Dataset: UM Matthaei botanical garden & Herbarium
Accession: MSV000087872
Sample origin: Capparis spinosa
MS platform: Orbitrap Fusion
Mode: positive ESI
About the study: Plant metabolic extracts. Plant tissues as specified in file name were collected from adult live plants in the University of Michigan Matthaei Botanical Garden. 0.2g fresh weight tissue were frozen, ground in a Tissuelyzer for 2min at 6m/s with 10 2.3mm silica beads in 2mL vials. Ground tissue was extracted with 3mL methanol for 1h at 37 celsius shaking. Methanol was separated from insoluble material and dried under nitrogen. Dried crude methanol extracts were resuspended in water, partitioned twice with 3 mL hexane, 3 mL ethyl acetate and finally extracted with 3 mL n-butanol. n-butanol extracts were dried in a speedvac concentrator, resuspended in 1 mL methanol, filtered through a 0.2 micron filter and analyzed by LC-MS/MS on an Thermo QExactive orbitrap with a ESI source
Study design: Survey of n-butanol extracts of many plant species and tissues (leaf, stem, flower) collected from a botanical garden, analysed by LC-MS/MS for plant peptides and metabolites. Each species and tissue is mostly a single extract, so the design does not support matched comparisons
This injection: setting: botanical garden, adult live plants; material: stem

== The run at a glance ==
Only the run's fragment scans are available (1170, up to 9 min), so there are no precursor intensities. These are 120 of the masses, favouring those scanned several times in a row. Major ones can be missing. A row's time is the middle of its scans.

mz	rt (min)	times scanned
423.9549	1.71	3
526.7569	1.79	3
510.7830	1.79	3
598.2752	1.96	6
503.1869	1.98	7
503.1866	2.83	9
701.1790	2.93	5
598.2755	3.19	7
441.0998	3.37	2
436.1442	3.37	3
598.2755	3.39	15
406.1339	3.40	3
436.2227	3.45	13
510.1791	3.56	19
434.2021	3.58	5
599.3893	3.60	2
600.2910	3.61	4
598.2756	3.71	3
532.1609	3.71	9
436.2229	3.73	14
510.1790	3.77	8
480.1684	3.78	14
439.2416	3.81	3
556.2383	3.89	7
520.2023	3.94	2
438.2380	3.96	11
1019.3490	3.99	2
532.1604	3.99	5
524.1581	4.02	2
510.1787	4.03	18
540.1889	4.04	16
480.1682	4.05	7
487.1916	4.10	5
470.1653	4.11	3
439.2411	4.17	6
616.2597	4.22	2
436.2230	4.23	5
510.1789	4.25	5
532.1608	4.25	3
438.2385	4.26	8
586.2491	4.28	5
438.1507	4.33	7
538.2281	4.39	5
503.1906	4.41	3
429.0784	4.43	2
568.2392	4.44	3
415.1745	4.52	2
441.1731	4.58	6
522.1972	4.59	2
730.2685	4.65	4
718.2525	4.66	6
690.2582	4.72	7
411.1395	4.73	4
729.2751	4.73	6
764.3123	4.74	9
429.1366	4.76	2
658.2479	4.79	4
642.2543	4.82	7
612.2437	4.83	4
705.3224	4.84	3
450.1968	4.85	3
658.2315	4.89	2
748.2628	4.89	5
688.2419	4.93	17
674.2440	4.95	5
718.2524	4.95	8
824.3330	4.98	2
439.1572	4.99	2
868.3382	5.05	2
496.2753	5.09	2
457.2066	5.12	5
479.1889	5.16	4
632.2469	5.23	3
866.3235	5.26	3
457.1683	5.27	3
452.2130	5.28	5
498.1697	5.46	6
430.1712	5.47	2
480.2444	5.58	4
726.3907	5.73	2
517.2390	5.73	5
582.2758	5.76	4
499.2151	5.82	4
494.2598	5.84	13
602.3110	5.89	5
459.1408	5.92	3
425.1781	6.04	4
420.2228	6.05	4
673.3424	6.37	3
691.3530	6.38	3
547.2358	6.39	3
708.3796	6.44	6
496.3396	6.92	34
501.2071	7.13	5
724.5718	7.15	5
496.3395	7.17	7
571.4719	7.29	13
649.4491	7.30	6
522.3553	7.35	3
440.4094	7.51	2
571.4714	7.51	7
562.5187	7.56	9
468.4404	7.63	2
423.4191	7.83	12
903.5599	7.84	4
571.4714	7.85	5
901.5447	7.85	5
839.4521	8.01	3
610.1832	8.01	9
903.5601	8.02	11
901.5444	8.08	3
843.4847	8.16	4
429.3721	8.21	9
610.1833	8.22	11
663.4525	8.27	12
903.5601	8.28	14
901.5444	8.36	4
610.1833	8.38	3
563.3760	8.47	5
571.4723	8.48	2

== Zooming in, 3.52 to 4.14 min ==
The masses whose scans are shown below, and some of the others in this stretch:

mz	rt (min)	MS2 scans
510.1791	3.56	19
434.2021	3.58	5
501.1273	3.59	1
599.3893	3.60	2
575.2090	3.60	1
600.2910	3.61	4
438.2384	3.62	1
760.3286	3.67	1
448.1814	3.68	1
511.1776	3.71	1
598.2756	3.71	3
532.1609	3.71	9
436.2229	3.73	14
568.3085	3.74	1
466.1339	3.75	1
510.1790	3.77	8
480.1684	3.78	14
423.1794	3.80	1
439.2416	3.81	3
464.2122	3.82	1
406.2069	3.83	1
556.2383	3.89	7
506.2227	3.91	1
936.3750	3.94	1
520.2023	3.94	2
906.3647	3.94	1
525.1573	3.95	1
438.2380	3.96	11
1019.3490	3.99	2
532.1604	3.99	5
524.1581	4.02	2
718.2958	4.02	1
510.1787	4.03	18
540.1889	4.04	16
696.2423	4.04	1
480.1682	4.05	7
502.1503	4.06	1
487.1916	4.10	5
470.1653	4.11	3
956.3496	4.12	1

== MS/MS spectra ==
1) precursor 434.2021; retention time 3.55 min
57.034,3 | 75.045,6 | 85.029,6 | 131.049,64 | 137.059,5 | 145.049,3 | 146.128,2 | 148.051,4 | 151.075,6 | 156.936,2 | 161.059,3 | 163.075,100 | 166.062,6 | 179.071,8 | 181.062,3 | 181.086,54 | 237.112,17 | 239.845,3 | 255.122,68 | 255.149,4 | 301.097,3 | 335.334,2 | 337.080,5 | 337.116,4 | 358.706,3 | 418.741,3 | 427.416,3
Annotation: Tentatively COc1cc(C=CCO)ccc1OC(CO)COC1OC(CO)C(O)C(O)C1O or a related isomer (C19H28O10, [M+NH4]+).
Annotated peaks: 75.045: C3H7O2+; 85.029: C4H5O2+; 131.049: C9H7O+; 137.059: C8H9O2+; 151.075: C9H11O2+; 163.075: C10H11O2+; 179.071: C10H11O3+; 181.086: C10H13O3+; 237.112: C13H17O4+; 255.122: C13H19O5+
Candidates for C19H28O10 [M+NH4]+, with the chance of each: COc1cc(C=CCO)ccc1OC(CO)COC1OC(CO)C(O)C(O)C1O: 0.28; COc1cc(C=CCOC(CO)COC2OC(CO)C(O)C(O)C2O)ccc1O: 0.13; none of these: 0.59

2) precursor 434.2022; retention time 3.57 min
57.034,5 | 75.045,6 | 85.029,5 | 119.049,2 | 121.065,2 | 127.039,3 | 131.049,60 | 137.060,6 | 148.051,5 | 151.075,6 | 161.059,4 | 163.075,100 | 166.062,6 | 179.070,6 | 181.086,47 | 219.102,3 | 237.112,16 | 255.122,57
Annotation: Tentatively COc1cc(C=CCO)ccc1OC(CO)COC1OC(CO)C(O)C(O)C1O or a related isomer (C19H28O10, [M+NH4]+).
Annotated peaks: 57.034: C3H5O+; 75.045: C3H7O2+; 85.029: C4H5O2+; 131.049: C9H7O+; 137.060: C8H9O2+; 151.075: C9H11O2+; 163.075: C10H11O2+; 179.070: C10H11O3+; 181.086: C10H13O3+; 237.112: C13H17O4+; 255.122: C13H19O5+
Candidates for C19H28O10 [M+NH4]+, with the chance of each: COc1cc(C=CCO)ccc1OC(CO)COC1OC(CO)C(O)C(O)C1O: 0.28; COc1cc(C=CCOC(CO)COC2OC(CO)C(O)C(O)C2O)ccc1O: 0.13; none of these: 0.59

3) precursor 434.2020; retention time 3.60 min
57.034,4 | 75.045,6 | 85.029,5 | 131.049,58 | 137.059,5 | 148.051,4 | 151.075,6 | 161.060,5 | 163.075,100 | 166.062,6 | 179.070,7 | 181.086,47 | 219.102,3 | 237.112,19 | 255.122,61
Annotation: Tentatively COc1cc(C=CCO)ccc1OC(CO)COC1OC(CO)C(O)C(O)C1O or a related isomer (C19H28O10, [M+NH4]+).
Annotated peaks: 57.034: C3H5O+; 75.045: C3H7O2+; 85.029: C4H5O2+; 131.049: C9H7O+; 137.059: C8H9O2+; 151.075: C9H11O2+; 161.060: C10H9O2+; 163.075: C10H11O2+; 179.070: C10H11O3+; 181.086: C10H13O3+; 237.112: C13H17O4+; 255.122: C13H19O5+
Candidates for C19H28O10 [M+NH4]+, with the chance of each: COc1cc(C=CCO)ccc1OC(CO)COC1OC(CO)C(O)C(O)C1O: 0.28; COc1cc(C=CCOC(CO)COC2OC(CO)C(O)C(O)C2O)ccc1O: 0.13; none of these: 0.59

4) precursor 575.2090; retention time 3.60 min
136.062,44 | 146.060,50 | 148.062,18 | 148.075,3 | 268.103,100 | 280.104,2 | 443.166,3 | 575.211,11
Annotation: Best ion formula, uncertain: C27H36NaO12+. This scan alone may not settle the call. Some main peaks are unassigned, so the spectrum may be mixed.

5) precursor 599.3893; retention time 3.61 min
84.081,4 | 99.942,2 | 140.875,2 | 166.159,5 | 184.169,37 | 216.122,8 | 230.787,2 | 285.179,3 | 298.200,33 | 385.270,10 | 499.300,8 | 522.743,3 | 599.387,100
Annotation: By mass alone: 166.159 C11H20N+, 84.081 C5H10N+. Candidate ion formulas, none certain: C31H55N2O9+ 0.24.

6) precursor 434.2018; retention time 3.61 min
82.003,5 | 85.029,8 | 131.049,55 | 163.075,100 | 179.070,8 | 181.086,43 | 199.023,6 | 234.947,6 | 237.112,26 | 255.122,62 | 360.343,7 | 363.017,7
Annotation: Tentatively COc1cc(C=CCO)ccc1OC(CO)COC1OC(CO)C(O)C(O)C1O or a related isomer (C19H28O10, [M+NH4]+).
Annotated peaks: 85.029: C4H5O2+; 131.049: C9H7O+; 163.075: C10H11O2+; 179.070: C10H11O3+; 181.086: C10H13O3+; 199.023: C8H7O6+; 237.112: C13H17O4+; 255.122: C13H19O5+
Candidates for C19H28O10 [M+NH4]+, with the chance of each: COc1cc(C=CCO)ccc1OC(CO)COC1OC(CO)C(O)C(O)C1O: 0.28; COc1cc(C=CCOC(CO)COC2OC(CO)C(O)C(O)C2O)ccc1O: 0.13; none of these: 0.59

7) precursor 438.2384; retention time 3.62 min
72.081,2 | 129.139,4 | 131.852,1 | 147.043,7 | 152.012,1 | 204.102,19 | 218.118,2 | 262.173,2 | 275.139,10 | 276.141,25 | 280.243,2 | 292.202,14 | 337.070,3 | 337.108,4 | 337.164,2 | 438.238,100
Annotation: Best ion formula, uncertain: C25H32N3O4+.
Annotated peaks: 72.081: C4H10N+; 129.139: C7H17N2+; 147.043: C9H7O2+; 204.102: C12H14NO2+; 218.118: C13H16NO2+; 275.139: C15H19N2O3+; 292.202: C16H26N3O2+; 438.238: C25H32N3O4+ precursor

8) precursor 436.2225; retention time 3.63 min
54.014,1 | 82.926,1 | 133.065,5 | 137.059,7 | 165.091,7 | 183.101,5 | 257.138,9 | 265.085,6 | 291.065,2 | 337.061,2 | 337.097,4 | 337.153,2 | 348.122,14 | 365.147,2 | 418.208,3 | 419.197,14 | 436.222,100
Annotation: Best ion formula, uncertain: C25H30N3O4+.
Annotated peaks: 133.065: C9H9O+; 137.059: C8H9O2+; 165.091: C10H13O2+; 183.101: C10H15O3+; 257.138: C11H19N3O4+•; 265.085: C17H13O3+; 291.065: C18H11O4+; 337.153: C20H21N2O3+ loss of C5H9NO; 348.122: C21H18NO4+ loss of C4H12N2; 419.197: C25H27N2O4+ loss of NH3; 436.222: C25H30N3O4+ precursor

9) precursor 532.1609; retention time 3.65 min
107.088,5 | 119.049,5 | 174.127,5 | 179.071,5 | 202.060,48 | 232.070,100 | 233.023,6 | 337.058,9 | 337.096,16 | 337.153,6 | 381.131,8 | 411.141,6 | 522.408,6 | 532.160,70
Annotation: Ion C24H31NNaO9S+, likely [M+Na]+ of C24H31NO9S; structure open.
Annotated peaks: 119.049: C8H7O+; 174.127: C12H16N+; 179.071: C10H11O3+; 202.060: C10H11NaO3+•; 232.070: C11H13NaO4+•; 337.058: C12H17O9S+; 337.096: C13H21O8S+; 381.131: C20H22NaO6+; 532.160: C24H31NNaO9S+ precursor
Candidates for C24H31NO9S [M+Na]+, with the chance of each: COc1cc(C(SCC(N)C(=O)O)C(CO)Oc2c(OC)cc(C=CCO)cc2OC)ccc1O (in silico): 0.21; none of these: 0.79

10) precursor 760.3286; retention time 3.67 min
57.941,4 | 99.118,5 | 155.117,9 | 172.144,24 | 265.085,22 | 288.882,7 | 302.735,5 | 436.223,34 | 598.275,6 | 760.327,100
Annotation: Losses from the precursor: C6H10O5 to 598.275, C12H20O10 to 436.223.

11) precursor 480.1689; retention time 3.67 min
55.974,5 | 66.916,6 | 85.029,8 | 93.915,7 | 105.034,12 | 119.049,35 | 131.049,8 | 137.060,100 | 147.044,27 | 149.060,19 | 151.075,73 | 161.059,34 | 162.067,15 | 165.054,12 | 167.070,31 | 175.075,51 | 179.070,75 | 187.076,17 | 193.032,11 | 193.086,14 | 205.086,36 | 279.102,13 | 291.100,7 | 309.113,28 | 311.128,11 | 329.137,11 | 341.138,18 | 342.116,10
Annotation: Best ion formula, uncertain: C23H30NO8S+.
Annotated peaks: 85.029: C4H5O2+; 105.034: C7H5O+; 119.049: C8H7O+; 131.049: C9H7O+; 137.060: C8H9O2+; 147.044: C9H7O2+; 149.060: C9H9O2+; 151.075: C9H11O2+; 161.059: C10H9O2+; 162.067: C10H10O2+•; 165.054: C9H9O3+; 167.070: C9H11O3+; 175.075: C11H11O2+; 179.070: C10H11O3+; 187.076: C12H11O2+; 193.032: C10H9O2S+; 193.086: C11H13O3+; 205.086: C12H13O3+; 279.102: C18H15O3+; 309.113: C19H17O4+; 311.128: C19H19O4+; 329.137: C19H21O5+; 341.138: C20H21O5+

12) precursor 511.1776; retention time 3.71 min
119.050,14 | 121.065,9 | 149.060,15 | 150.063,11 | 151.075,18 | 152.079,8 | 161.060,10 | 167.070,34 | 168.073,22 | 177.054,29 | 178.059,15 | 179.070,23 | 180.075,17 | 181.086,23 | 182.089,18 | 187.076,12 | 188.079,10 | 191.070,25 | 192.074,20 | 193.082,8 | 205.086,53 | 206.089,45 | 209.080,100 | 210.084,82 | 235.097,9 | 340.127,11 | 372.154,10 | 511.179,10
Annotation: By mass alone: 121.065 C8H9O+. Candidate ion formulas, none certain: C19H31N2O14+ 0.26.

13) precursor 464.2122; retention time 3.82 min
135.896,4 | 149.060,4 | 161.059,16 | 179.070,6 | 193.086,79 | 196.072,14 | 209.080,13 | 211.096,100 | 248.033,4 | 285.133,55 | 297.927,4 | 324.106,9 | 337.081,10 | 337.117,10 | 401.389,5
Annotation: Tentatively COc1cc(C=CCO)cc(OC)c1OC(CO)COC1OC(CO)C(O)C(O)C1O or a related isomer (C20H30O11, [M+NH4]+).
Annotated peaks: 149.060: C9H9O2+; 161.059: C10H9O2+; 179.070: C10H11O3+; 193.086: C11H13O3+; 196.072: C10H12O4+•; 209.080: C11H13O4+; 211.096: C11H15O4+; 285.133: C14H21O6+
Candidates for C20H30O11 [M+NH4]+, with the chance of each: COc1cc(C=CCO)cc(OC)c1OC(CO)COC1OC(CO)C(O)C(O)C1O: 0.39; none of these: 0.61

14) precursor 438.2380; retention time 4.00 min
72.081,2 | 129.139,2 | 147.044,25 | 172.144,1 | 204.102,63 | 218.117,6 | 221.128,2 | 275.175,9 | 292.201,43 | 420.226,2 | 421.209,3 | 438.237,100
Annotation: Level 3: C25H31N3O4 | [M+H]+ | Dicoumaroyl Spermidine or isomer | O=C(C=Cc1ccc(O)cc1)NCCCCNCCCNC(=O)C=Cc1ccc(O)cc1.
Annotated peaks: 72.081: C4H10N+; 129.139: C7H17N2+; 147.044: C9H7O2+; 172.144: C8H18N3O+; 204.102: C12H14NO2+; 221.128: C12H17N2O2+; 275.175: C16H23N2O2+; 292.201: C16H26N3O2+; 420.226: C25H30N3O3+ loss of H2O; 438.237: C25H32N3O4+ precursor

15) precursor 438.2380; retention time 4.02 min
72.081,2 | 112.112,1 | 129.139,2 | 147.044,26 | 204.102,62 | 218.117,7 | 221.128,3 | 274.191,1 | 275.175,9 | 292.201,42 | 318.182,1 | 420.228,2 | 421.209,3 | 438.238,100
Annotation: Level 3: C25H31N3O4 | [M+H]+ | Dicoumaroyl Spermidine or isomer | C(CCCNC(=O)C=Cc1ccc(O)cc1)NCCCNC(=O)C=Cc1ccc(O)cc1.
Annotated peaks: 72.081: C4H10N+; 129.139: C7H17N2+; 147.044: C9H7O2+; 204.102: C12H14NO2+; 221.128: C12H17N2O2+; 274.191: C16H24N3O+; 275.175: C16H23N2O2+; 292.201: C16H26N3O2+; 420.228: C25H30N3O3+ loss of H2O; 438.238: C25H32N3O4+ precursor

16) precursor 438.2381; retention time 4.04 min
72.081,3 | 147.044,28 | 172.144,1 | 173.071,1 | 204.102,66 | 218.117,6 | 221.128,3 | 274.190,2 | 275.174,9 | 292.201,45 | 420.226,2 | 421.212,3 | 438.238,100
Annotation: Tentative: Dicoumaroyl Spermidine (C25H31N3O4, [M+H]+), c1cc(C=CC(=O)NCCCNCCCCNC(=O)C=Cc2ccc(O)cc2)ccc1O, or a close isomer.
Annotated peaks: 72.081: C4H10N+; 147.044: C9H7O2+; 172.144: C8H18N3O+; 204.102: C12H14NO2+; 221.128: C12H17N2O2+; 274.190: C16H24N3O+; 275.174: C16H23N2O2+; 292.201: C16H26N3O2+; 420.226: C25H30N3O3+ loss of H2O; 421.212: C25H29N2O4+ loss of NH3; 438.238: C25H32N3O4+ precursor

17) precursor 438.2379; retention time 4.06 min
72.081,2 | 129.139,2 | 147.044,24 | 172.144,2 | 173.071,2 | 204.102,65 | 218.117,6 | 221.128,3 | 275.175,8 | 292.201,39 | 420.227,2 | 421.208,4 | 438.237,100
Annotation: Tentative: Dicoumaroyl Spermidine (C25H31N3O4, [M+H]+), O=C(C=Cc1ccc(O)cc1)NCCCCNCCCNC(=O)C=Cc1ccc(O)cc1, or a close isomer.
Annotated peaks: 72.081: C4H10N+; 129.139: C7H17N2+; 147.044: C9H7O2+; 172.144: C8H18N3O+; 204.102: C12H14NO2+; 221.128: C12H17N2O2+; 275.175: C16H23N2O2+; 292.201: C16H26N3O2+; 420.227: C25H30N3O3+ loss of H2O; 438.237: C25H32N3O4+ precursor

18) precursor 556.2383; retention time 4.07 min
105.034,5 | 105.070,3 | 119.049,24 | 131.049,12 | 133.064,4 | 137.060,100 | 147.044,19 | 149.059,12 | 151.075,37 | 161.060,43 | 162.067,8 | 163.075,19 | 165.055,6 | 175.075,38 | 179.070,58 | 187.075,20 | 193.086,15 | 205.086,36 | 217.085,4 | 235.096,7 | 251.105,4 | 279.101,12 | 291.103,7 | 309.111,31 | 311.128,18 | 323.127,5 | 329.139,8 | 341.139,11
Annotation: Tentatively COc1cc(C(OC2OC(CO)C(O)C(O)C2O)C(CO)Oc2ccc(C=CCO)cc2OC)ccc1O or a related isomer (C26H34O12, [M+NH4]+).
Annotated peaks: 105.034: C7H5O+; 119.049: C8H7O+; 131.049: C9H7O+; 133.064: C9H9O+; 137.060: C8H9O2+; 147.044: C9H7O2+; 149.059: C9H9O2+; 151.075: C9H11O2+; 161.060: C10H9O2+; 163.075: C10H11O2+; 165.055: C9H9O3+; 175.075: C11H11O2+; 179.070: C10H11O3+; 187.075: C12H11O2+; 193.086: C11H13O3+; 205.086: C12H13O3+; 235.096: C13H15O4+; 251.105: C17H15O2+; 279.101: C18H15O3+; 291.103: C19H15O3+; 329.139: C19H21O5+

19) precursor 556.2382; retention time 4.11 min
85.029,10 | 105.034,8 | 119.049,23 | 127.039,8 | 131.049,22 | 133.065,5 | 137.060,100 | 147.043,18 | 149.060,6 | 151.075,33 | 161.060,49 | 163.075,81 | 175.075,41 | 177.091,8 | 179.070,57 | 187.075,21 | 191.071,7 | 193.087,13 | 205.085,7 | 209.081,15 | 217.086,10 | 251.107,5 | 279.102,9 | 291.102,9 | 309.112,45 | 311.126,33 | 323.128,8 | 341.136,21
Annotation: Tentatively COc1cc(C(OC2OC(CO)C(O)C(O)C2O)C(CO)Oc2ccc(C=CCO)cc2OC)ccc1O or a related isomer (C26H34O12, [M+NH4]+).
Annotated peaks: 85.029: C4H5O2+; 105.034: C7H5O+; 119.049: C8H7O+; 127.039: C6H7O3+; 131.049: C9H7O+; 133.065: C9H9O+; 137.060: C8H9O2+; 147.043: C9H7O2+; 149.060: C9H9O2+; 151.075: C9H11O2+; 161.060: C10H9O2+; 163.075: C10H11O2+; 175.075: C11H11O2+; 177.091: C11H13O2+; 179.070: C10H11O3+; 187.075: C12H11O2+; 191.071: C11H11O3+; 193.087: C11H13O3+; 205.085: C12H13O3+; 209.081: C11H13O4+; 217.086: C13H13O3+; 251.107: C17H15O2+; 279.102: C18H15O3+; 291.102: C19H15O3+

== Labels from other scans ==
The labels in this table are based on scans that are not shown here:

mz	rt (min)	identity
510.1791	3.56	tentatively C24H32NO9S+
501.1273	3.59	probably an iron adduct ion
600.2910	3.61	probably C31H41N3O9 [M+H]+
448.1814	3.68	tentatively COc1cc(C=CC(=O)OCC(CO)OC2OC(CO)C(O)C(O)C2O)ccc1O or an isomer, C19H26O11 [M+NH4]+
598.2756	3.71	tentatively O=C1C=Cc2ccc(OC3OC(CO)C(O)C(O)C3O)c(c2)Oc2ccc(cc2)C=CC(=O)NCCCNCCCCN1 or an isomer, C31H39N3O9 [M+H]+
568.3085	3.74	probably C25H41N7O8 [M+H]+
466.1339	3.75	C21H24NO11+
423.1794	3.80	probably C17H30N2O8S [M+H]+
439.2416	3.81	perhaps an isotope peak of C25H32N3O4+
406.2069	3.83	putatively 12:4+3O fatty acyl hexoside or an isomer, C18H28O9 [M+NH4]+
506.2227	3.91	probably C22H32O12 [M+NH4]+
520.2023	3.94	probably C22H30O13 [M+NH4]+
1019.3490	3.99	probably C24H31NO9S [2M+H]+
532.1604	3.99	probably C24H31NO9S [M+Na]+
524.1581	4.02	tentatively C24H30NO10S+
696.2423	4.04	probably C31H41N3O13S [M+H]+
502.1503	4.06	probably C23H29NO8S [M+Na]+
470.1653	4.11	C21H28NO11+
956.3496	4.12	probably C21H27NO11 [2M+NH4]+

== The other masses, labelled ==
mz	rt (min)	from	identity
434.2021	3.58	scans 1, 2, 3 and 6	tentatively COc1cc(C=CCO)ccc1OC(CO)COC1OC(CO)C(O)C(O)C1O or an isomer, C19H28O10 [M+NH4]+
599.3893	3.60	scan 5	unknown
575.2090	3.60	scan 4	tentatively C27H36NaO12+ (the spectrum may be mixed)
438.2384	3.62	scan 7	tentatively C25H32N3O4+
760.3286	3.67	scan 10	unknown
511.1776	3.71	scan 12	unknown
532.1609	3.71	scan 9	probably C24H31NO9S [M+Na]+
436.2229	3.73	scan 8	tentatively C25H30N3O4+
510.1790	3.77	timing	probably [M+H]+ of the molecule that gives 532.1609 (C24H31NO9S)
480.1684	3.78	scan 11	tentatively C23H30NO8S+
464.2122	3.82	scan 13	tentatively COc1cc(C=CCO)cc(OC)c1OC(CO)COC1OC(CO)C(O)C(O)C1O or an isomer, C20H30O11 [M+NH4]+
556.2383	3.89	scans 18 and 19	tentatively COc1cc(C(OC2OC(CO)C(O)C(O)C2O)C(CO)Oc2ccc(C=CCO)cc2OC)ccc1O or an isomer, C26H34O12 [M+NH4]+
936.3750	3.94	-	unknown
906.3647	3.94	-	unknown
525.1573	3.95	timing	probably [M+Na]+ of the molecule that gives 520.2023 (C22H30O13)
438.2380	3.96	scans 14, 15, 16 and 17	tentatively Dicoumaroyl Spermidine or an isomer, C25H31N3O4 [M+H]+
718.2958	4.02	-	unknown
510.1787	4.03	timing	probably [M+H]+ of the molecule that gives 532.1604 (C24H31NO9S)
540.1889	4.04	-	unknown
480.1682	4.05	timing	probably [M+H]+ of the molecule that gives 502.1503 (C23H29NO8S)
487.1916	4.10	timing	probably [M+NH4]+ of the molecule that gives 956.3496 (C21H27NO11)

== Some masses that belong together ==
- At 3.71 min, 2 masses probably come from one molecule, C24H31NO9S: 532.1609 [M+Na]+ and 510.1790 [M+H]+.
- At 3.94 min, 2 masses probably come from one molecule, C22H30O13: 520.2023 [M+NH4]+ and 525.1573 [M+Na]+.
- At 3.99 min, 2 masses probably come from one molecule, C24H31NO9S: 532.1604 [M+Na]+ and 510.1787 [M+H]+.
- At 4.06 min, 2 masses probably come from one molecule, C23H29NO8S: 502.1503 [M+Na]+ and 480.1682 [M+H]+.
- At 4.12 min, 2 masses probably come from one molecule, C21H27NO11: 956.3496 [2M+NH4]+ and 487.1916 [M+NH4]+.